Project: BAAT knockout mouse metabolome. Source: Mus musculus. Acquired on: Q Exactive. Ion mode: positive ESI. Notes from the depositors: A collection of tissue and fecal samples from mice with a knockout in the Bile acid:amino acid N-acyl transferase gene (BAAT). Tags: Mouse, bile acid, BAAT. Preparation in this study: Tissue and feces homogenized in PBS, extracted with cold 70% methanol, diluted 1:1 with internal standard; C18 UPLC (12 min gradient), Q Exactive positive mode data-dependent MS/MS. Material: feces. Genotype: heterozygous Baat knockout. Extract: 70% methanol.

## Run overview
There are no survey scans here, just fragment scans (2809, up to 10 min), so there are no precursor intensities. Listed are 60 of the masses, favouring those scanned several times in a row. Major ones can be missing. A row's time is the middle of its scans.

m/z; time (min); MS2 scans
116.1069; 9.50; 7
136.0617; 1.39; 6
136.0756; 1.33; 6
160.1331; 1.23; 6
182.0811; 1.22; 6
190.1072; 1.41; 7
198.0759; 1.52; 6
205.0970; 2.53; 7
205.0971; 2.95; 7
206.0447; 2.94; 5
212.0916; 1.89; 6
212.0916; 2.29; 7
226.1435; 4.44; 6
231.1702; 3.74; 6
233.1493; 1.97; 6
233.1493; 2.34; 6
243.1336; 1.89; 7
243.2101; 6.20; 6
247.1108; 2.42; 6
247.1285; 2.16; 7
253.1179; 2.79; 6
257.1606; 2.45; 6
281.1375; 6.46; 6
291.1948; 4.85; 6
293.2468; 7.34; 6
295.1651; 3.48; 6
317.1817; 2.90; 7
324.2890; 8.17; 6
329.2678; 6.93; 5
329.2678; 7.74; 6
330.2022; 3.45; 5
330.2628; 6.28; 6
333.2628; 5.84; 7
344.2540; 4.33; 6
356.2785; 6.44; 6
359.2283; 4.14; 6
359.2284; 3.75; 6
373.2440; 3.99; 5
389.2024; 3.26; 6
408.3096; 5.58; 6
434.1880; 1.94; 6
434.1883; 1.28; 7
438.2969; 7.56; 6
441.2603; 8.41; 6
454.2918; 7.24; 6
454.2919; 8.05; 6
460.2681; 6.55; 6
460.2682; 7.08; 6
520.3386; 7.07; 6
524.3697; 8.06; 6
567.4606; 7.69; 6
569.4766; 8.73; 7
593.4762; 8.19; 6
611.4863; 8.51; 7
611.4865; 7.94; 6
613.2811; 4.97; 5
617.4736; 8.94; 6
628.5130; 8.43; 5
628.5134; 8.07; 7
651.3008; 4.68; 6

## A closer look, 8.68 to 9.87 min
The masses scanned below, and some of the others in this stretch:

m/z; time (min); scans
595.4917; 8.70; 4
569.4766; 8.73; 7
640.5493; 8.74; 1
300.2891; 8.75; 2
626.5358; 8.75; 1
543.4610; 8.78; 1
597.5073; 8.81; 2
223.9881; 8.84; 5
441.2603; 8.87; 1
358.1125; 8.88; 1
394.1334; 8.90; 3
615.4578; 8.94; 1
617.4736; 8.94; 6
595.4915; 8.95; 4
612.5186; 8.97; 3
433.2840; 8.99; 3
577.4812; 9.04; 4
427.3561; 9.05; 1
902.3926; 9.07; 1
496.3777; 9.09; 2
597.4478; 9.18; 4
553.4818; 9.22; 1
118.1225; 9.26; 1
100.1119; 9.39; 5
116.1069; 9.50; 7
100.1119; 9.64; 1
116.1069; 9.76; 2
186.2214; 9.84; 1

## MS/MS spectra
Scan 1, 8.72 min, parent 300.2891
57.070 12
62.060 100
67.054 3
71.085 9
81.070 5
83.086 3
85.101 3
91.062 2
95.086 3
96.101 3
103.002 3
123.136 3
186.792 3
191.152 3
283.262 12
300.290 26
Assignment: [M+H]+ of Palmitoylethanolamide (C18H37NO2); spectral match. CCCCCCCCCCCCCCCC(=O)NCCO Chain, branch and double-bond positions are not determined. (Carboximidic acids and derivatives).
Annotated peaks:
  300.290 precursor
  283.262 C18H35O2+ (NH3 lost)
  95.086 C7H11+
  85.101 C6H13+
  83.086 C6H11+
  81.070 C6H9+
  71.085 C5H11+
  67.054 C5H7+
  62.060 C2H8NO+
  57.070 C4H9+

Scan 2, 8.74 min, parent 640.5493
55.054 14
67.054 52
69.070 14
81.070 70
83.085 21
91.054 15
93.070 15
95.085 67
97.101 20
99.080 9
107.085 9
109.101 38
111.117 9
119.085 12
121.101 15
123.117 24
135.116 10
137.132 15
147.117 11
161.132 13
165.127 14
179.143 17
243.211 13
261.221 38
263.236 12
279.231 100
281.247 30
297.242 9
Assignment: Tentative composition C38H74NO6+.
Annotated peaks:
  297.242 C18H33O3+
  281.247 C18H33O2+
  279.231 C18H31O2+
  263.236 C18H31O+
  261.221 C18H29O+
  243.211 C18H27+
  179.143 C12H19O+
  165.127 C11H17O+
  161.132 C12H17+
  147.117 C11H15+
  137.132 C10H17+
  135.116 C10H15+
  123.117 C9H15+
  121.101 C9H13+
  119.085 C9H11+
  111.117 C8H15+
  109.101 C8H13+
  107.085 C8H11+
  99.080 C6H11O+
  97.101 C7H13+
  95.085 C7H11+
  93.070 C7H9+
  91.054 C7H7+
  83.085 C6H11+
  81.070 C6H9+
  69.070 C5H9+
  67.054 C5H7+
  55.054 C4H7+
Structure candidates for C38H70O6 [M+NH4]+, most likely first:
  CCCCCCC(O)CC=CCCCCCCCC(=O)OCCOC(=O)CCCCCCCC=CCC(O)CCCCCC (0.23)
  CCCCCCCCC1OC1CCCCCCCC(=O)OCCOC(=O)CCCCCCCC1OC1CCCCCCCC (0.07)
  not listed (0.70)

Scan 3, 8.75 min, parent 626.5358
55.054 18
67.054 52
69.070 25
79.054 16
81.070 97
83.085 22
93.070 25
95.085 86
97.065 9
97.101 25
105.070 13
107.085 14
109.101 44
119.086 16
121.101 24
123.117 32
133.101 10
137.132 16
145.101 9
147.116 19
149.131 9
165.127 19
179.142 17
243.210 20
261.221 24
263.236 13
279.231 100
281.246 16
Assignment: Ion C37H72NO6+, likely [M+NH4]+ of C37H68O6; structure open.
Annotated peaks:
  281.246 C18H33O2+
  279.231 C18H31O2+
  263.236 C18H31O+
  261.221 C18H29O+
  243.210 C18H27+
  179.142 C12H19O+
  165.127 C11H17O+
  149.131 C11H17+
  147.116 C11H15+
  145.101 C11H13+
  137.132 C10H17+
  133.101 C10H13+
  123.117 C9H15+
  121.101 C9H13+
  119.086 C9H11+
  109.101 C8H13+
  107.085 C8H11+
  105.070 C8H9+
  97.101 C7H13+
  97.065 C6H9O+
  95.085 C7H11+
  93.070 C7H9+
  83.085 C6H11+
  81.070 C6H9+
  79.054 C6H7+
  69.070 C5H9+
  67.054 C5H7+
  55.054 C4H7+
Structure candidates for C37H68O6 [M+NH4]+, most likely first:
  CCCCCCC(O)CC=CCCCCCCCC(=O)OCOC(=O)CCCCCCCC=CCC(O)CCCCCC (0.09)
  CCCCCC=CCC(O)CCCCCCCCC(=O)OCOC(=O)CCCCCCCCC(O)CC=CCCCCC (0.05)
  not listed (0.86)

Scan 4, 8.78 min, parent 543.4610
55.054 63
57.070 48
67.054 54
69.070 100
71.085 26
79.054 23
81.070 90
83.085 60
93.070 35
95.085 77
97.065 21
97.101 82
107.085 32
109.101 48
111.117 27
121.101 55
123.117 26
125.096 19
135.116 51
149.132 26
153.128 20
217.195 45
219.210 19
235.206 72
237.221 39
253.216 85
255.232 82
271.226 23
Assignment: Ion C32H63O6+; neutral C32H62O6, RDBE 2; structure open.
Annotated peaks:
  271.226 C16H31O3+
  255.232 C16H31O2+
  253.216 C16H29O2+
  237.221 C16H29O+
  235.206 C16H27O+
  219.210 C16H27+
  217.195 C16H25+
  153.128 C10H17O+
  149.132 C11H17+
  135.116 C10H15+
  125.096 C8H13O+
  123.117 C9H15+
  121.101 C9H13+
  111.117 C8H15+
  109.101 C8H13+
  107.085 C8H11+
  97.101 C7H13+
  97.065 C6H9O+
  95.085 C7H11+
  93.070 C7H9+
  83.085 C6H11+
  81.070 C6H9+
  79.054 C6H7+
  71.085 C5H11+
  69.070 C5H9+
  67.054 C5H7+
  57.070 C4H9+
  55.054 C4H7+

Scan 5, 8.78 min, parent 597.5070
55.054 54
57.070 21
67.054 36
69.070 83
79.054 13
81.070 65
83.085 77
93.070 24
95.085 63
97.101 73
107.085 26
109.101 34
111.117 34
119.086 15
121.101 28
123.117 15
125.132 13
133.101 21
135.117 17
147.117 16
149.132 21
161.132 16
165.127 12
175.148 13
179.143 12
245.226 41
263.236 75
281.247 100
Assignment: Composition C36H69O6+; not identified further. Class: Fatty Acyls.
Annotated peaks:
  281.247 C18H33O2+
  263.236 C18H31O+
  245.226 C18H29+
  179.143 C12H19O+
  175.148 C13H19+
  165.127 C11H17O+
  161.132 C12H17+
  149.132 C11H17+
  147.117 C11H15+
  135.117 C10H15+
  133.101 C10H13+
  125.132 C9H17+
  123.117 C9H15+
  121.101 C9H13+
  119.086 C9H11+
  111.117 C8H15+
  109.101 C8H13+
  107.085 C8H11+
  97.101 C7H13+
  95.085 C7H11+
  93.070 C7H9+
  83.085 C6H11+
  81.070 C6H9+
  79.054 C6H7+
  69.070 C5H9+
  67.054 C5H7+
  57.070 C4H9+
  55.054 C4H7+

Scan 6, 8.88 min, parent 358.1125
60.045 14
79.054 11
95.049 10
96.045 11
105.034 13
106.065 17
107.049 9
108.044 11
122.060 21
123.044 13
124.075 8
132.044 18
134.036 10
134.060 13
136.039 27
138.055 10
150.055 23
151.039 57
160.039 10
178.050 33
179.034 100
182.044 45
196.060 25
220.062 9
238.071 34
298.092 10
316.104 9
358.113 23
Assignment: Composition C15H20NO9+; not identified further. Class: Carboxylic acids and derivatives.
Annotated peaks:
  358.113 precursor
  298.092 C13H16NO7+ (C2H4O2 lost)
  238.071 C11H12NO5+
  196.060 C9H10NO4+
  182.044 C8H8NO4+
  179.034 C9H7O4+
  178.050 C9H8NO3+
  160.039 C9H6NO2+
  151.039 C8H7O3+
  150.055 C8H8NO2+
  138.055 C7H8NO2+
  136.039 C7H6NO2+
  134.060 C8H8NO+
  134.036 C8H6O2+•
  132.044 C8H6NO+
  124.075 C7H10NO+
  123.044 C7H7O2+
  122.060 C7H8NO+
  108.044 C6H6NO+
  107.049 C7H7O+
  106.065 C7H8N+
  105.034 C7H5O+
  96.045 C5H6NO+
  95.049 C6H7O+
  79.054 C6H7+
  60.045 C2H6NO+

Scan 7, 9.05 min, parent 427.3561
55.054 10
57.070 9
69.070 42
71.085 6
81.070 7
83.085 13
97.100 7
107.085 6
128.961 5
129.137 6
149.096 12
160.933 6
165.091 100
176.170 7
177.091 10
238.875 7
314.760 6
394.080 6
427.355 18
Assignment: Composition C29H47O2+; not identified further. Class: Prenol lipids.
Annotated peaks:
  427.355 precursor
  177.091 C11H13O2+
  165.091 C10H13O2+
  149.096 C10H13O+
  107.085 C8H11+
  97.100 C7H13+
  83.085 C6H11+
  81.070 C6H9+
  71.085 C5H11+
  69.070 C5H9+
  57.070 C4H9+
  55.054 C4H7+

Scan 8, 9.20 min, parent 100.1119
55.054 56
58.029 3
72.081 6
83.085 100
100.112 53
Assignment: Composition C6H14N+; not identified further. Class: Organonitrogen compounds.
Annotated peaks:
  100.112 precursor
  83.085 C6H11+ (NH3 lost)
  72.081 C4H10N+ (C2H4 lost)
  55.054 C4H7+ (C2H7N lost)

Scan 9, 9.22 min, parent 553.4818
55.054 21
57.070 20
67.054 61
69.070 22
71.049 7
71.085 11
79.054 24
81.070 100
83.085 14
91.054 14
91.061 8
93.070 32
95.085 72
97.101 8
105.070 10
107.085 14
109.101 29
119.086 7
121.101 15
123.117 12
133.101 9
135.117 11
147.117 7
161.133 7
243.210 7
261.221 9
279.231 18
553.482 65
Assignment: Composition C34H65O5+; not identified further.
Annotated peaks:
  553.482 precursor
  279.231 C18H31O2+
  261.221 C18H29O+
  243.210 C18H27+
  161.133 C12H17+
  147.117 C11H15+
  135.117 C10H15+
  133.101 C10H13+
  123.117 C9H15+
  121.101 C9H13+
  119.086 C9H11+
  109.101 C8H13+
  107.085 C8H11+
  105.070 C8H9+
  97.101 C7H13+
  95.085 C7H11+
  93.070 C7H9+
  91.054 C7H7+
  83.085 C6H11+
  81.070 C6H9+
  79.054 C6H7+
  71.085 C5H11+
  71.049 C4H7O+
  69.070 C5H9+
  67.054 C5H7+
  57.070 C4H9+
  55.054 C4H7+

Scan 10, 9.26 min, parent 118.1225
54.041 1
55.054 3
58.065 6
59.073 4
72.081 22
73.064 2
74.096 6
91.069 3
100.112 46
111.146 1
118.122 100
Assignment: Ion C6H16NO+, likely [M+H]+ of C6H15NO; structure open.
Annotated peaks:
  118.122 precursor
  100.112 C6H14N+ (H2O lost)
  74.096 C4H12N+ (C2H4O lost)
  73.064 C4H9O+ (C2H7N lost)
  72.081 C4H10N+ (C2H6O lost)
  58.065 C3H8N+ (C3H8O lost)
  55.054 C4H7+
Structure candidates for C6H15NO [M+H]+, most likely first:
  N,N-Diethylethanolamine, CCN(CC)CCO (0.37)
  3-(ethylamino)butan-2-ol, CCNC(C)C(C)O (0.07)
  not listed (0.56)

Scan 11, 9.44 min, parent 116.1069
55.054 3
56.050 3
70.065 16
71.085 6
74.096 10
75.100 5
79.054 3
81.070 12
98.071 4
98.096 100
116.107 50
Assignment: Composition C6H14NO+; not identified further. Class: Organooxygen compounds.
Annotated peaks:
  116.107 precursor
  98.096 C6H12N+ (H2O lost)
  81.070 C6H9+ (H2O + NH3 lost)
  74.096 C4H12N+ (C2H2O lost)
  71.085 C5H11+ (CH3NO lost)
  70.065 C4H8N+ (C2H6O lost)

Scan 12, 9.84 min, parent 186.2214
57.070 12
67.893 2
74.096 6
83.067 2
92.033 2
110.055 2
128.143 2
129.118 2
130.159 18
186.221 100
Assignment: Composition C12H28N+; not identified further. Class: Organonitrogen compounds.
Annotated peaks:
  186.221 precursor
  130.159 C8H20N+ (C4H8 lost)
  128.143 C8H18N+ (C4H10 lost)
  74.096 C4H12N+
  57.070 C4H9+

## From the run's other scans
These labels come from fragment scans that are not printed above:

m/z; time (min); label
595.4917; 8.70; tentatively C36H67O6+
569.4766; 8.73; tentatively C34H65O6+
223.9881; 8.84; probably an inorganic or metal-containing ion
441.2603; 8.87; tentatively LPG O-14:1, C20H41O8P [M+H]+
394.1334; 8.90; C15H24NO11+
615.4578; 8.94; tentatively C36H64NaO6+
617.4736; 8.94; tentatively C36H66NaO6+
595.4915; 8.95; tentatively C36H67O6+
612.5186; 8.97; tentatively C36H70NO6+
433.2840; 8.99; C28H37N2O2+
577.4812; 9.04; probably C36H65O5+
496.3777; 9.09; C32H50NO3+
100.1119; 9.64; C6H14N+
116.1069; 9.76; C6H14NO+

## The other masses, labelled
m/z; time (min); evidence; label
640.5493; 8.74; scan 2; tentatively C38H74NO6+
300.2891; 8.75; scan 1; putatively Palmitoylethanolamide or an isomer, C18H37NO2 [M+H]+
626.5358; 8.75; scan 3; probably C37H68O6 [M+NH4]+
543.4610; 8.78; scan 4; C32H63O6+
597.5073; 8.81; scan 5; C36H69O6+
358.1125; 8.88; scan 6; C15H20NO9+
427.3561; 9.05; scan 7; C29H47O2+
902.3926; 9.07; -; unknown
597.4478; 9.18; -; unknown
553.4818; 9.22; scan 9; C34H65O5+
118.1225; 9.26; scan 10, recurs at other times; probably C6H15NO [M+H]+ (perhaps background, or a peak's tail)
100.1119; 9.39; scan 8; C6H14N+
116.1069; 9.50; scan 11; C6H14NO+
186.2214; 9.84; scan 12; C12H28N+